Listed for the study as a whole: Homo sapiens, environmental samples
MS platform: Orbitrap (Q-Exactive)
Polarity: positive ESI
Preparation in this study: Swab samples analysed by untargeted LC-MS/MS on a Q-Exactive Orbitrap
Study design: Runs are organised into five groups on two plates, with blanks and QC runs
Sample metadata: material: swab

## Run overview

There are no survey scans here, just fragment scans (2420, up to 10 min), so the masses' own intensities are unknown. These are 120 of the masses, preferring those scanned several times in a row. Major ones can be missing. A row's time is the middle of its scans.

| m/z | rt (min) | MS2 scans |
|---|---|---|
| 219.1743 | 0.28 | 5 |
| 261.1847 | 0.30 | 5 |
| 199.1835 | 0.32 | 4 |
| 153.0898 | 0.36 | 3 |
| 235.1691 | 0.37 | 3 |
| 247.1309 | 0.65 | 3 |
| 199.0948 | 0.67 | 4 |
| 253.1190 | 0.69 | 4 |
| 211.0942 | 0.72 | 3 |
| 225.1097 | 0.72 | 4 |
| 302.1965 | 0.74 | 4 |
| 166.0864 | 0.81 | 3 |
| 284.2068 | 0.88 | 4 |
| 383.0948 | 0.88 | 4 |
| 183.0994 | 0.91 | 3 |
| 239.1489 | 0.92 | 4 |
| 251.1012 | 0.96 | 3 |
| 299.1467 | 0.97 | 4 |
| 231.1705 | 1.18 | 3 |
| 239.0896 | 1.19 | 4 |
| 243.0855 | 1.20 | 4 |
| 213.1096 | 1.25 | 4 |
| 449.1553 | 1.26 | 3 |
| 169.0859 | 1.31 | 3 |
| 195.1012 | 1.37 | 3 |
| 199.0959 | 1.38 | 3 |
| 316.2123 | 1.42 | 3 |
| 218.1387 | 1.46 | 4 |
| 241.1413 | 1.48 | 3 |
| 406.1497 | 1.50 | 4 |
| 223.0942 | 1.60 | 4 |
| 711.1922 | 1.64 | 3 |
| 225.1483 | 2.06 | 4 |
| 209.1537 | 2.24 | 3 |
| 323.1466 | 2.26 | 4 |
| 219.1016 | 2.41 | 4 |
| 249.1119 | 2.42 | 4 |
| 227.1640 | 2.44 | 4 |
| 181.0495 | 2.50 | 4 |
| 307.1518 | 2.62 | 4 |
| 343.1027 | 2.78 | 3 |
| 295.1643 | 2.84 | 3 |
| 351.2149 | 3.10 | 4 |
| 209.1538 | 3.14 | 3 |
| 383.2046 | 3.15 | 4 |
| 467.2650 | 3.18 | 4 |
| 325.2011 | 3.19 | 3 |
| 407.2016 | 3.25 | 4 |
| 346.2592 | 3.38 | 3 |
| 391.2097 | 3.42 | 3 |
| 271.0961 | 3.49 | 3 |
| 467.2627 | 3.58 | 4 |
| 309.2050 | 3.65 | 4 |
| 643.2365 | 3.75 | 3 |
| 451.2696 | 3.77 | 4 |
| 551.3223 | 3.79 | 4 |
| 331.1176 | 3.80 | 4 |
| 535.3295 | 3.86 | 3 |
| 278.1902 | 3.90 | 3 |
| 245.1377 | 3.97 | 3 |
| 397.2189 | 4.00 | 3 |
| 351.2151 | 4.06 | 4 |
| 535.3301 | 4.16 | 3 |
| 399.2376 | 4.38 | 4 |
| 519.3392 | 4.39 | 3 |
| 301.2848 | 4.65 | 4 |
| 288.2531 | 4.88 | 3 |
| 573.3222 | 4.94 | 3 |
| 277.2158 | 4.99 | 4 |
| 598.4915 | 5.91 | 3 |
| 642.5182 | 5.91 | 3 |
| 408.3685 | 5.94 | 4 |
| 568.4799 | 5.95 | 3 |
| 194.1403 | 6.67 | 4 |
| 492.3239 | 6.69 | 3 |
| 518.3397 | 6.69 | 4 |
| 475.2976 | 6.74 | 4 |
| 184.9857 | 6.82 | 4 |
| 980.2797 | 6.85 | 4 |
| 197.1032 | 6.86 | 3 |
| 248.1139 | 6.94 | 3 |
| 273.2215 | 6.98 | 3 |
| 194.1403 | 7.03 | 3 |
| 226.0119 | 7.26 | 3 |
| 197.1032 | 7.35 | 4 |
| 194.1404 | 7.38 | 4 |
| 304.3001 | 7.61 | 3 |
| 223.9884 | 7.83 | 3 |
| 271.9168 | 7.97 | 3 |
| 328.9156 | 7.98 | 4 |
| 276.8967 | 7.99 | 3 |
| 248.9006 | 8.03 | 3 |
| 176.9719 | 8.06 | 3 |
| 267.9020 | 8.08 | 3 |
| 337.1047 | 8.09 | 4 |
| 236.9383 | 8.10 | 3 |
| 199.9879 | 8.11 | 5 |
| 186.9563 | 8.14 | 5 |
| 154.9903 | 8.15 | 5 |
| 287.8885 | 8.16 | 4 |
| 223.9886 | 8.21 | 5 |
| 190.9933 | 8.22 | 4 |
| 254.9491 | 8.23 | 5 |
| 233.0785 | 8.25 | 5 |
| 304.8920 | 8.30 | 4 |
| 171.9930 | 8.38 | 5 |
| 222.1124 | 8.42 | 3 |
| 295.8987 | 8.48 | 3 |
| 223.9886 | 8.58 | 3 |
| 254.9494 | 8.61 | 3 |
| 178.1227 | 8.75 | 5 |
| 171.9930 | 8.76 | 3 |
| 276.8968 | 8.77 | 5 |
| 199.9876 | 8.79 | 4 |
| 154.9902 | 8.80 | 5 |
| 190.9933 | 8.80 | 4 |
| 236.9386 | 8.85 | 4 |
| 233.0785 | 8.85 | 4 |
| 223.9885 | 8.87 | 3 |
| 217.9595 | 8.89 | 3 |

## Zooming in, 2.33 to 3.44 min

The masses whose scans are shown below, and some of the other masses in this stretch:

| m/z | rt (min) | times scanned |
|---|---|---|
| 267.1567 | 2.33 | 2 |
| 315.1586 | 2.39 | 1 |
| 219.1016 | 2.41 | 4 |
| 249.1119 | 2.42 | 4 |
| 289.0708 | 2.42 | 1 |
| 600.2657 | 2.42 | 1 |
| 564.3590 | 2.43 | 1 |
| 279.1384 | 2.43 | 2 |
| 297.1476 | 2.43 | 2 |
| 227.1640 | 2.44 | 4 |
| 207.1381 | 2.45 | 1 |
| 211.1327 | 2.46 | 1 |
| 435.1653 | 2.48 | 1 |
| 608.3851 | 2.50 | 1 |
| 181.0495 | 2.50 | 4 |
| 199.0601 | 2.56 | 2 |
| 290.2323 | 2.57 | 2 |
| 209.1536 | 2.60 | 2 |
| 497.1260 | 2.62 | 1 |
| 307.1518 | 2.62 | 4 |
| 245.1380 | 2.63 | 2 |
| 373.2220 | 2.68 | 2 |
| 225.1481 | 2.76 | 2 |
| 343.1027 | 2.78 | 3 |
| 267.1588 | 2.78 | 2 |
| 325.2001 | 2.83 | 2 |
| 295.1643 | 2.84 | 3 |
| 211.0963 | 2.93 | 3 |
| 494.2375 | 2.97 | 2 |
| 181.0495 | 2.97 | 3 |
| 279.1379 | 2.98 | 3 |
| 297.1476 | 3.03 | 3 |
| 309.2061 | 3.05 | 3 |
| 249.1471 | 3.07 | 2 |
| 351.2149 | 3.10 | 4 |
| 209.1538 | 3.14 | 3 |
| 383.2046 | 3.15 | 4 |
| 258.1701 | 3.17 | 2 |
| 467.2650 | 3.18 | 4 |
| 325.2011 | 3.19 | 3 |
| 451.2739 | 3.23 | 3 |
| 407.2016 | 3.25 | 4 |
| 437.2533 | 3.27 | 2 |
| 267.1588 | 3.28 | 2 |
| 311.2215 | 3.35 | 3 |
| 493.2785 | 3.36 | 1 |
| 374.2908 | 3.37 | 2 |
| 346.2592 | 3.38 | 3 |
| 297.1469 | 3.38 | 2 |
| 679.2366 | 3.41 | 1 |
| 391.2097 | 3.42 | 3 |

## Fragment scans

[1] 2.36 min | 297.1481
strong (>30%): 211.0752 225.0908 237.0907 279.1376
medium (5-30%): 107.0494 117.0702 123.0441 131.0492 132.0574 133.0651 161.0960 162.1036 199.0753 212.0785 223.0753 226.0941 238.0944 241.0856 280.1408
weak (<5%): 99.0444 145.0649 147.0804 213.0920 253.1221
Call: The ion is C19H21O3+.
Annotated peaks:
- 99.0444 = C5H7O2+
- 107.0494 = C7H7O+
- 117.0702 = C9H9+
- 123.0441 = C7H7O2+
- 131.0492 = C9H7O+
- 132.0574 = C9H8O+•
- 133.0651 = C9H9O+
- 145.0649 = C10H9O+
- 147.0804 = C10H11O+
- 161.0960 = C11H13O+
- 199.0753 = C13H11O2+ (C6H10O lost)
- 211.0752 = C14H11O2+ (C5H10O lost)
- 213.0920 = C14H13O2+ (C5H8O lost)
- 223.0753 = C15H11O2+ (C4H10O lost)
- 225.0908 = C15H13O2+ (C4H8O lost)
- 237.0907 = C16H13O2+ (C3H8O lost)
- 241.0856 = C15H13O3+ (C4H8 lost)
- 253.1221 = C17H17O2+ (C2H4O lost)
- 279.1376 = C19H19O2+ (H2O lost)

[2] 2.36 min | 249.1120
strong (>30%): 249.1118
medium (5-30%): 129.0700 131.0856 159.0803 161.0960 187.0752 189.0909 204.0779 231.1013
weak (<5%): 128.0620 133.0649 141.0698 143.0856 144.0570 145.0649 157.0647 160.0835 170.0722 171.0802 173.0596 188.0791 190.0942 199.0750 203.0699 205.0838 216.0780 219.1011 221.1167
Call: The ion is C14H17O4+.
Annotated peaks:
- 129.0700 = C10H9+
- 131.0856 = C10H11+
- 133.0649 = C9H9O+
- 141.0698 = C11H9+
- 143.0856 = C11H11+
- 145.0649 = C10H9O+
- 157.0647 = C11H9O+ (C3H8O3 lost)
- 159.0803 = C11H11O+ (C3H6O3 lost)
- 161.0960 = C11H13O+ (C3H4O3 lost)
- 170.0722 = C12H10O+•
- 171.0802 = C12H11O+ (C2H6O3 lost)
- 173.0596 = C11H9O2+ (C3H8O2 lost)
- 187.0752 = C12H11O2+ (C2H6O2 lost)
- 189.0909 = C12H13O2+ (C2H4O2 lost)
- 199.0750 = C13H11O2+
- 203.0699 = C12H11O3+ (C2H6O lost)
- 204.0779 = C12H12O3+•
- 216.0780 = C13H12O3+•
- 219.1011 = C13H15O3+ (CH2O lost)
- 221.1167 = C13H17O3+ (CO lost)
- 231.1013 = C14H15O3+ (H2O lost)
- 249.1118 = precursor

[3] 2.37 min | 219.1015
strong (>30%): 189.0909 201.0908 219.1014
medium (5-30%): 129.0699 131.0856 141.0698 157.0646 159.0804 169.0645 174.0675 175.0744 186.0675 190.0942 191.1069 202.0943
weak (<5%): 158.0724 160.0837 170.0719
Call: The ion is C13H15O3+.
Annotated peaks:
- 129.0699 = C10H9+ (C3H6O3 lost)
- 131.0856 = C10H11+ (C3H4O3 lost)
- 141.0698 = C11H9+ (C2H6O3 lost)
- 157.0646 = C11H9O+ (C2H6O2 lost)
- 159.0804 = C11H11O+ (C2H4O2 lost)
- 169.0645 = C12H9O+
- 174.0675 = C11H10O2+•
- 186.0675 = C12H10O2+•
- 189.0909 = C12H13O2+ (CH2O lost)
- 191.1069 = C12H15O2+ (CO lost)
- 201.0908 = C13H13O2+ (H2O lost)
- 219.1014 = precursor

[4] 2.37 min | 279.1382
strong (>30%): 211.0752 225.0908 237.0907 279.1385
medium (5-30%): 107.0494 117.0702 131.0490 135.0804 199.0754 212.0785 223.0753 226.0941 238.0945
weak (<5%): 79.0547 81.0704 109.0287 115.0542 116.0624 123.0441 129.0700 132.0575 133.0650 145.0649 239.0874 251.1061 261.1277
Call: The ion is C19H19O2+.
Annotated peaks:
- 79.0547 = C6H7+
- 81.0704 = C6H9+
- 107.0494 = C7H7O+
- 109.0287 = C6H5O2+
- 115.0542 = C9H7+
- 117.0702 = C9H9+
- 123.0441 = C7H7O2+
- 129.0700 = C10H9+
- 131.0490 = C9H7O+
- 133.0650 = C9H9O+
- 135.0804 = C9H11O+
- 145.0649 = C10H9O+
- 199.0754 = C13H11O2+ (C6H8 lost)
- 211.0752 = C14H11O2+ (C5H8 lost)
- 223.0753 = C15H11O2+ (C4H8 lost)
- 225.0908 = C15H13O2+ (C4H6 lost)
- 237.0907 = C16H13O2+ (C3H6 lost)
- 251.1061 = C17H15O2+ (C2H4 lost)
- 261.1277 = C19H17O+ (H2O lost)
- 279.1385 = precursor

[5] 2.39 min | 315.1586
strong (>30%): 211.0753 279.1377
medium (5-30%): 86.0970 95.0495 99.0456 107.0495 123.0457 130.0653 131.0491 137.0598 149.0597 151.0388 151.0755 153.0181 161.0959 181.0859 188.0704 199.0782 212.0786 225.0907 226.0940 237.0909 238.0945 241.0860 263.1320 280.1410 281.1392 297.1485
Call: [M+H]+ of C19H22O4; a weak lead is Oc1ccc2cc1Oc1ccc(cc1)CCC(O)CC(O)CC2 or something close to it.
Chance of each structure for C19H22O4 [M+H]+:
- Oc1ccc2cc1Oc1ccc(cc1)CCC(O)CC(O)CC2, p=0.28
- Oc1ccc2cc1Oc1ccc(cc1)CCCCC(O)C(O)C2 (in silico), p=0.04
- Oc1ccc2cc1Oc1ccc(cc1)C(O)CCCC(O)CC2, p=0.04
- Oc1ccc2cc1Oc1ccc(cc1)C(O)CC(O)CCCC2, p=0.03
- something else, p=0.61
Annotated peaks:
- 95.0495 = C6H7O+
- 107.0495 = C7H7O+
- 131.0491 = C9H7O+
- 137.0598 = C8H9O2+
- 149.0597 = C9H9O2+
- 151.0388 = C8H7O3+
- 151.0755 = C9H11O2+
- 153.0181 = C7H5O4+
- 161.0959 = C11H13O+
- 181.0859 = C10H13O3+
- 211.0753 = C14H11O2+
- 225.0907 = C15H13O2+ (C4H10O2 lost)
- 237.0909 = C16H13O2+
- 241.0860 = C15H13O3+ (C4H10O lost)
- 279.1377 = C19H19O2+ (2 H2O lost)
- 297.1485 = C19H21O3+ (H2O lost)

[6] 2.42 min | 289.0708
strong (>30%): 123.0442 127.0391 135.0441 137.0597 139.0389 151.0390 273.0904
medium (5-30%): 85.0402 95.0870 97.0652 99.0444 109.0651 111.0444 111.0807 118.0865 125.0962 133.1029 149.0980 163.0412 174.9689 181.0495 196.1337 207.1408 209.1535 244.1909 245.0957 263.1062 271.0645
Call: The ion is C15H13O6+.
Chance of each structure:
- Epigallocatechin, Oc1cc(O)c2c(c1)OC(c1cc(O)c(O)c(O)c1)C(O)C2 as [M+H-H2O]+, p=0.10
- O=C1c2cc(O)cc(O)c2OCC1c1ccc(O)c(O)c1 as [M+H]+, p=0.09
- O=C1C=CC(C2Oc3cc(O)cc(O)c3CC2O)=CC1=O as [M+H]+, p=0.09
- O=C1c2ccc(O)cc2OCC1c1cc(O)c(O)cc1O as [M+H]+, p=0.05
- something else, p=0.67
Annotated peaks:
- 99.0444 = C5H7O2+
- 109.0651 = C7H9O+
- 111.0444 = C6H7O2+
- 123.0442 = C7H7O2+
- 127.0391 = C6H7O3+
- 135.0441 = C8H7O2+
- 137.0597 = C8H9O2+
- 139.0389 = C7H7O3+
- 151.0390 = C8H7O3+
- 181.0495 = C9H9O4+

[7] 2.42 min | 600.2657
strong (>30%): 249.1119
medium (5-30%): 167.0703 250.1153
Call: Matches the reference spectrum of Lyoniresinol 9'-glucoside. Formula C28H38O13, ion [M+NH4]+, structure C1(COC2OC(CO)C(O)C(O)C2O)C(CO)Cc2cc(OC)c(O)c(OC)c2C1c1cc(OC)c(O)c(OC)c1. Could also be COc1cc(C2c3cc(OC)c(OC4OC(CO)C(O)C(O)C4O)c(OC)c3CC(CO)C2CO)cc(OC)c1O. Class: Lignan glycosides.
Annotated peaks:
- 167.0703 = C9H11O3+
- 249.1119 = C14H17O4+

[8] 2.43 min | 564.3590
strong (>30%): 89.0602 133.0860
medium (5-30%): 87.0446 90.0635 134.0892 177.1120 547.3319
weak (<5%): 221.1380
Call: dodecaethylene glycol, C24H50O13, [M+NH4]+, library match (level 2). SMILES OCCOCCOCCOCCOCCOCCOCCOCCOCCOCCOCCOCCO. Compound class: Organooxygen compounds.
Annotated peaks:
- 87.0446 = C4H7O2+
- 89.0602 = C4H9O2+ from *CCOCCO
- 133.0860 = C6H13O3+ from *CCOCCOCCO
- 177.1120 = C8H17O4+ from *CCOCCOCCOCCO
- 221.1380 = C10H21O5+ from *CCOCCOCCOCCOCCO
- 547.3319 = C24H51O13+ (NH3 lost)

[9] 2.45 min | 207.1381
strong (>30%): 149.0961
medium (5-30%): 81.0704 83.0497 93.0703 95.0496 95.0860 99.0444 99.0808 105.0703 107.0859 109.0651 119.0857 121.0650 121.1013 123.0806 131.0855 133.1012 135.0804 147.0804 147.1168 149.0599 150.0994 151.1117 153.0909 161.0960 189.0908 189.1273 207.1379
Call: The ion is C13H19O2+.
Annotated peaks:
- 81.0704 = C6H9+
- 83.0497 = C5H7O+
- 93.0703 = C7H9+
- 95.0496 = C6H7O+
- 95.0860 = C7H11+
- 99.0444 = C5H7O2+
- 99.0808 = C6H11O+
- 105.0703 = C8H9+
- 107.0859 = C8H11+
- 109.0651 = C7H9O+ (C6H10O lost)
- 119.0857 = C9H11+ (C4H8O2 lost)
- 121.0650 = C8H9O+ (C5H10O lost)
- 121.1013 = C9H13+ (C4H6O2 lost)
- 123.0806 = C8H11O+ (C5H8O lost)
- 131.0855 = C10H11+ (C3H8O2 lost)
- 133.1012 = C10H13+ (C3H6O2 lost)
- 135.0804 = C9H11O+ (C4H8O lost)
- 147.0804 = C10H11O+ (C3H8O lost)
- 147.1168 = C11H15+ (C2H4O2 lost)
- 149.0599 = C9H9O2+ (C4H10 lost)
- 149.0961 = C10H13O+ (C3H6O lost)
- 151.1117 = C10H15O+ (C3H4O lost)
- 153.0909 = C9H13O2+ (C4H6 lost)
- 161.0960 = C11H13O+ (C2H6O lost)
- 189.1273 = C13H17O+ (H2O lost)
- 207.1379 = precursor

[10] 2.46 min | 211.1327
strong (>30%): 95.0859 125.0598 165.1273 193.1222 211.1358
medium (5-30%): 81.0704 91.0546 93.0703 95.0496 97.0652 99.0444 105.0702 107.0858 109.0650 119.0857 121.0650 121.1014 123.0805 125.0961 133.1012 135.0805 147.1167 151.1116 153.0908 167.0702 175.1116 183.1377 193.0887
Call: The ion is C12H19O3+.
Chance of each structure for C12H18O3 [M+H]+:
- Pestatheranone A, CCCC(=O)CCCC1=C(C)C(=O)OC1, p=0.16
- something else, p=0.84
Annotated peaks:
- 81.0704 = C6H9+
- 91.0546 = C7H7+
- 93.0703 = C7H9+
- 95.0496 = C6H7O+
- 95.0859 = C7H11+
- 97.0652 = C6H9O+
- 99.0444 = C5H7O2+
- 105.0702 = C8H9+
- 107.0858 = C8H11+
- 109.0650 = C7H9O+
- 119.0857 = C9H11+ (C3H8O3 lost)
- 121.0650 = C8H9O+ (C4H10O2 lost)
- 121.1014 = C9H13+ (C3H6O3 lost)
- 123.0805 = C8H11O+ (C4H8O2 lost)
- 125.0598 = C7H9O2+ (C5H10O lost)
- 133.1012 = C10H13+ (C2H6O3 lost)
- 135.0805 = C9H11O+ (C3H8O2 lost)
- 147.1167 = C11H15+ (CH2O2 + H2O lost)
- 151.1116 = C10H15O+ (C2H4O2 lost)
- 153.0908 = C9H13O2+ (C3H6O lost)
- 165.1273 = C11H17O+ (CH2O2 lost)
- 167.0702 = C9H11O3+ (C3H8 lost)
- 175.1116 = C12H15O+ (2 H2O lost)
- 183.1377 = C11H19O2+ (CO lost)
- 193.1222 = C12H17O2+ (H2O lost)

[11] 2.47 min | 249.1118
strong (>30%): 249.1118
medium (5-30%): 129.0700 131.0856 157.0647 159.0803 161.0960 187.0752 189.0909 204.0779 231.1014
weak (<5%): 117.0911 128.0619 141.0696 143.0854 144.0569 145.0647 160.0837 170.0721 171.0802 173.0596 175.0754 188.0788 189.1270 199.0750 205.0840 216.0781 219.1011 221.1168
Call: The ion is C14H17O4+.
Annotated peaks:
- 117.0911 = C6H13O2+
- 128.0619 = C10H8+•
- 129.0700 = C10H9+
- 131.0856 = C10H11+
- 141.0696 = C11H9+
- 143.0854 = C11H11+
- 144.0569 = C10H8O+•
- 145.0647 = C10H9O+
- 157.0647 = C11H9O+ (C3H8O3 lost)
- 159.0803 = C11H11O+ (C3H6O3 lost)
- 161.0960 = C11H13O+ (C3H4O3 lost)
- 170.0721 = C12H10O+•
- 171.0802 = C12H11O+ (C2H6O3 lost)
- 173.0596 = C11H9O2+ (C3H8O2 lost)
- 175.0754 = C11H11O2+ (C3H6O2 lost)
- 187.0752 = C12H11O2+ (C2H6O2 lost)
- 189.0909 = C12H13O2+ (C2H4O2 lost)
- 199.0750 = C13H11O2+
- 204.0779 = C12H12O3+•
- 216.0781 = C13H12O3+•
- 219.1011 = C13H15O3+ (CH2O lost)
- 221.1168 = C13H17O3+ (CO lost)
- 231.1014 = C14H15O3+ (H2O lost)
- 249.1118 = precursor

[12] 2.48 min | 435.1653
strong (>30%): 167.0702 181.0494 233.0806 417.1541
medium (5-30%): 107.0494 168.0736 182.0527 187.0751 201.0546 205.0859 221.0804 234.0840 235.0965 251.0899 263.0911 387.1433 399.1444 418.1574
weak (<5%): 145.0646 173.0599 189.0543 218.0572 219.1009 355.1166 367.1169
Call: Likely formula C22H26O9 ([M+H]+, ion C22H27O9+). Class: Furanoid lignans.
Chance of each structure for C22H26O9 [M+H]+:
- Ciwujiatone, COc1cc(C(=O)C2COC(c3cc(OC)c(O)c(OC)c3)C2CO)cc(OC)c1O, p=0.45
- COc1cc(C2OCC3C2COC3(O)c2cc(OC)c(O)c(OC)c2)cc(OC)c1O (in silico), p=0.03
- something else, p=0.52
Annotated peaks:
- 107.0494 = C7H7O+
- 145.0646 = C10H9O+
- 167.0702 = C9H11O3+
- 173.0599 = C11H9O2+
- 181.0494 = C9H9O4+
- 187.0751 = C12H11O2+
- 189.0543 = C11H9O3+
- 201.0546 = C12H9O3+
- 205.0859 = C12H13O3+
- 219.1009 = C13H15O3+
- 221.0804 = C12H13O4+
- 233.0806 = C13H13O4+
- 235.0965 = C13H15O4+
- 263.0911 = C14H15O5+
- 355.1166 = C20H19O6+
- 367.1169 = C21H19O6+
- 387.1433 = C21H23O7+ (CH4O2 lost)
- 399.1444 = C22H23O7+ (2 H2O lost)
- 417.1541 = C22H25O8+ (H2O lost)

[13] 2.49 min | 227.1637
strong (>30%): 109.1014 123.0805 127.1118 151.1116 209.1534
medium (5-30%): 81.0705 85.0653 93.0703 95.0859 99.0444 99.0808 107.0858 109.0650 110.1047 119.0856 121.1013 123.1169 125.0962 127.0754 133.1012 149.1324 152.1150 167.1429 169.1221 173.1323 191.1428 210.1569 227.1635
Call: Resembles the [M+H]+ spectrum of 7-methylidene-10-oxo-4-propan-2-ylundec-5-enoic acid (C=C(C=CC(CCC(=O)O)C(C)C)CCC(C)=O, m/z 253.1798); the precursor differs by -C2H2. Formula C13H22O3, [M+H]+. The link is tentative.
Annotated peaks:
- 81.0705 = C6H9+
- 85.0653 = C5H9O+
- 93.0703 = C7H9+
- 95.0859 = C7H11+
- 99.0444 = C5H7O2+
- 107.0858 = C8H11+
- 109.0650 = C7H9O+
- 109.1014 = C8H13+
- 119.0856 = C9H11+
- 121.1013 = C9H13+
- 123.0805 = C8H11O+
- 123.1169 = C9H15+
- 127.0754 = C7H11O2+
- 127.1118 = C8H15O+
- 133.1012 = C10H13+
- 149.1324 = C11H17+ (C2H6O3 lost)
- 151.1116 = C10H15O+ (C3H8O2 lost)
- 167.1429 = C11H19O+ (C2H4O2 lost)
- 169.1221 = C10H17O2+ (C3H6O lost)
- 173.1323 = C13H17+ (3 H2O lost)
- 191.1428 = C13H19O+ (2 H2O lost)
- 209.1534 = C13H21O2+ (H2O lost)
- 227.1635 = precursor

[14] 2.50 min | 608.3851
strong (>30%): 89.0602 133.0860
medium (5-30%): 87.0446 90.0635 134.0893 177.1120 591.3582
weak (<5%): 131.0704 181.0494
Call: Tentative: HO-PEG13-OH (C26H54O14, [M+NH4]+), OCCOCCOCCOCCOCCOCCOCCOCCOCCOCCOCCOCCOCCO, or a close isomer.
Annotated peaks:
- 87.0446 = C4H7O2+
- 89.0602 = C4H9O2+
- 133.0860 = C6H13O3+
- 177.1120 = C8H17O4+

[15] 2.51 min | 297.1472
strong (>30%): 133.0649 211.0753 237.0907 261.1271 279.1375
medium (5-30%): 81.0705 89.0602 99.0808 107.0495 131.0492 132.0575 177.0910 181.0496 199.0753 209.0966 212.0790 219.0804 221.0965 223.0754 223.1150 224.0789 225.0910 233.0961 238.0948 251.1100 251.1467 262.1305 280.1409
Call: Elutes with scan 5, and together they fit one molecule, C19H22O4, as [M+H]+ there and [M+H-H2O]+ here. That would make the ion C19H21O3+.
Annotated peaks:
- 81.0705 = C6H9+
- 99.0808 = C6H11O+
- 107.0495 = C7H7O+
- 131.0492 = C9H7O+
- 133.0649 = C9H9O+
- 177.0910 = C11H13O2+
- 199.0753 = C13H11O2+ (C6H10O lost)
- 209.0966 = C15H13O+ (C4H8O2 lost)
- 211.0753 = C14H11O2+ (C5H10O lost)
- 219.0804 = C16H11O+
- 221.0965 = C16H13O+ (C3H8O2 lost)
- 223.0754 = C15H11O2+ (C4H10O lost)
- 225.0910 = C15H13O2+ (C4H8O lost)
- 233.0961 = C17H13O+
- 237.0907 = C16H13O2+ (C3H8O lost)
- 261.1271 = C19H17O+ (2 H2O lost)
- 279.1375 = C19H19O2+ (H2O lost)

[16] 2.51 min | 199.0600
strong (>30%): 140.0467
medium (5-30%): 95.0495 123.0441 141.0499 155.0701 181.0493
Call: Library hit: Syringic acid; C9H10O5; [M+H]+; COc1cc(C(=O)O)cc(OC)c1O. Compound class: Benzenoids > Benzene and substituted derivatives.
Annotated peaks:
- 95.0495 = C6H7O+
- 123.0441 = C7H7O2+ (C2H4O3 lost)
- 140.0467 = C7H8O3+•
- 155.0701 = C8H11O3+ (CO2 lost)
- 181.0493 = C9H9O4+ (H2O lost)

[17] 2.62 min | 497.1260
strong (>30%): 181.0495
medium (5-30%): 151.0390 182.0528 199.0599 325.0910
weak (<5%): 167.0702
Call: Likely formula C22H24O13 ([M+H]+, ion C22H25O13+). Class: Tannins.
Chance of each structure for C22H24O13 [M+H]+:
- COc1cc(C(=O)OCC2OC(Oc3ccc(O)c(C(=O)O)c3)C(O)C(O)C2O)cc(OC)c1O, p=0.26
- something else, p=0.74
Annotated peaks:
- 151.0390 = C8H7O3+
- 167.0702 = C9H11O3+
- 181.0495 = C9H9O4+
- 199.0599 = C9H11O5+
- 325.0910 = C15H17O8+

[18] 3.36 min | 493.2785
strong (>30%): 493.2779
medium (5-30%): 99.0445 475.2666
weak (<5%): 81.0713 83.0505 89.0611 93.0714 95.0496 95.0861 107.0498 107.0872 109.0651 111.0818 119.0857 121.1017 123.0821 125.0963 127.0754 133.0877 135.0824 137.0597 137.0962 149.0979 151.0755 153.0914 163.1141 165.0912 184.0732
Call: Fragments with one fitting formula: 153.0914 C9H13O2+, 137.0962 C9H13O+, 127.0754 C7H11O2+, 121.1017 C9H13+, 119.0857 C9H11+, 109.0651 C7H9O+, 107.0498 C7H7O+, 99.0445 C5H7O2+, 95.0861 C7H11+, 95.0496 C6H7O+. No confident formula. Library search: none.

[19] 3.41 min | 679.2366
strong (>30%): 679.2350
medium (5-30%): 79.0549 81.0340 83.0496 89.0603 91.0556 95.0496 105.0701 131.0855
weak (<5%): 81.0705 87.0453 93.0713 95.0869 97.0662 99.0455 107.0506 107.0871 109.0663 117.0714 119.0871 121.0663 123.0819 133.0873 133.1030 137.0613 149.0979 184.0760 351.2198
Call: The ion is C34H40NaO13+. Another ion of the same compound would help confirm this.

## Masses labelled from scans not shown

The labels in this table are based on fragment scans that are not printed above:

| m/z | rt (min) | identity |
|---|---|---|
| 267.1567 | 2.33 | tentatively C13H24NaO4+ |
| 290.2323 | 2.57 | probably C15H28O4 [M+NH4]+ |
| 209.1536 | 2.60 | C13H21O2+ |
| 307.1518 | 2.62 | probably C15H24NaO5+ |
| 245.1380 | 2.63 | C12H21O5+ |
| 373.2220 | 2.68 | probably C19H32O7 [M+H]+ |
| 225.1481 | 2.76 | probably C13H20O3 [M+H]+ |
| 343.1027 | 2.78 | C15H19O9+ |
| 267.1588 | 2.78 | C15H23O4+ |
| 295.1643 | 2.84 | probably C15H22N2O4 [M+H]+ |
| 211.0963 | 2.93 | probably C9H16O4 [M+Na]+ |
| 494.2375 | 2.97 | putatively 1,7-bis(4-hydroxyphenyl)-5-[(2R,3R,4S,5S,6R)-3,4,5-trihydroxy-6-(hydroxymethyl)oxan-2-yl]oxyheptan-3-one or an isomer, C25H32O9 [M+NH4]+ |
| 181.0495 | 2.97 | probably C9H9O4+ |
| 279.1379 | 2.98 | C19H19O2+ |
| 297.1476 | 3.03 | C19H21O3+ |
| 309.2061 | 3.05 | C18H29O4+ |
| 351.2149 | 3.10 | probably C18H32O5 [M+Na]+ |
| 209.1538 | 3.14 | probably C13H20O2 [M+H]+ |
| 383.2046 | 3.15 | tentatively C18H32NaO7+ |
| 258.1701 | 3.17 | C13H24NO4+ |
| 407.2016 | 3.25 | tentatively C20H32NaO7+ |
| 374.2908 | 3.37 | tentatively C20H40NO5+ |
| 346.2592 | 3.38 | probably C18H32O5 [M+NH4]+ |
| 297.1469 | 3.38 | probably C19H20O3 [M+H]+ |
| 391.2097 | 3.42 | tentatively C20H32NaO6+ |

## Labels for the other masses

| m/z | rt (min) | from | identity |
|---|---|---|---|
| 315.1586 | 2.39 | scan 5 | tentatively Oc1ccc2cc1Oc1ccc(cc1)CCC(O)CC(O)CC2 or an isomer, C19H22O4 [M+H]+ |
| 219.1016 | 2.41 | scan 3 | C13H15O3+ |
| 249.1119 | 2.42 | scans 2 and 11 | C14H17O4+ |
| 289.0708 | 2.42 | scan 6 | C15H13O6+ |
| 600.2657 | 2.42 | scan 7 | putatively Lyoniresinol 9'-glucoside or an isomer, C28H38O13 [M+NH4]+ |
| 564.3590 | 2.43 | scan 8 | putatively dodecaethylene glycol, C24H50O13 [M+NH4]+, usually a lab contaminant |
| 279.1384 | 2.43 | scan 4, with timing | probably [M+H-2H2O]+ of the molecule that gives 315.1586 (tentatively Oc1ccc2cc1Oc1ccc(cc1)CCC(O)CC(O)CC2 or an isomer) |
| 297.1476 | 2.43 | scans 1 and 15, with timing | probably [M+H-H2O]+ of the molecule that gives 315.1586 (tentatively Oc1ccc2cc1Oc1ccc(cc1)CCC(O)CC(O)CC2 or an isomer) |
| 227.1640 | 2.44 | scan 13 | probably C13H22O3 [M+H]+ |
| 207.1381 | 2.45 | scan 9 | C13H19O2+ |
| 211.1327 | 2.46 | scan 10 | C12H19O3+ |
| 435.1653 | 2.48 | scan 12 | probably C22H26O9 [M+H]+ |
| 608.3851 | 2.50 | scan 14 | tentatively HO-PEG13-OH or an isomer, C26H54O14 [M+NH4]+, usually a lab contaminant |
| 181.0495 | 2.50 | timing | probably [M+H-H2O]+ of the molecule that gives 199.0601 (putatively Syringic acid) |
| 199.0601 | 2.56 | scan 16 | putatively Syringic acid, C9H10O5 [M+H]+ |
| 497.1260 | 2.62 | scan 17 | probably C22H24O13 [M+H]+ |
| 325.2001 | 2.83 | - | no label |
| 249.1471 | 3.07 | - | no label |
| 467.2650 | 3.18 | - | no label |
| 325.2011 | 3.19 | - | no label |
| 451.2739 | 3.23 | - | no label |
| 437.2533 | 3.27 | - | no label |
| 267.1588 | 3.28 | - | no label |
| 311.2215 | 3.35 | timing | probably [M+H-H2O]+ of the molecule that gives 346.2592 (C18H32O5) |
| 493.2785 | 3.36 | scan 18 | no label |
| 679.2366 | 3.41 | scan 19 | probably C34H40NaO13+ |

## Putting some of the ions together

- At 2.39 min, 3 masses probably come from one molecule, tentatively Oc1ccc2cc1Oc1ccc(cc1)CCC(O)CC(O)CC2 or an isomer (C19H22O4): 315.1586 [M+H]+, 297.1476 [M+H-H2O]+ and 279.1384 [M+H-2H2O]+.
- At 2.56 min, 2 masses probably come from one molecule, putatively Syringic acid (C9H10O5): 199.0601 [M+H]+ and 181.0495 [M+H-H2O]+.
- At 3.38 min, 2 masses probably come from one molecule, C18H32O5: 346.2592 [M+NH4]+ and 311.2215 [M+H-H2O]+.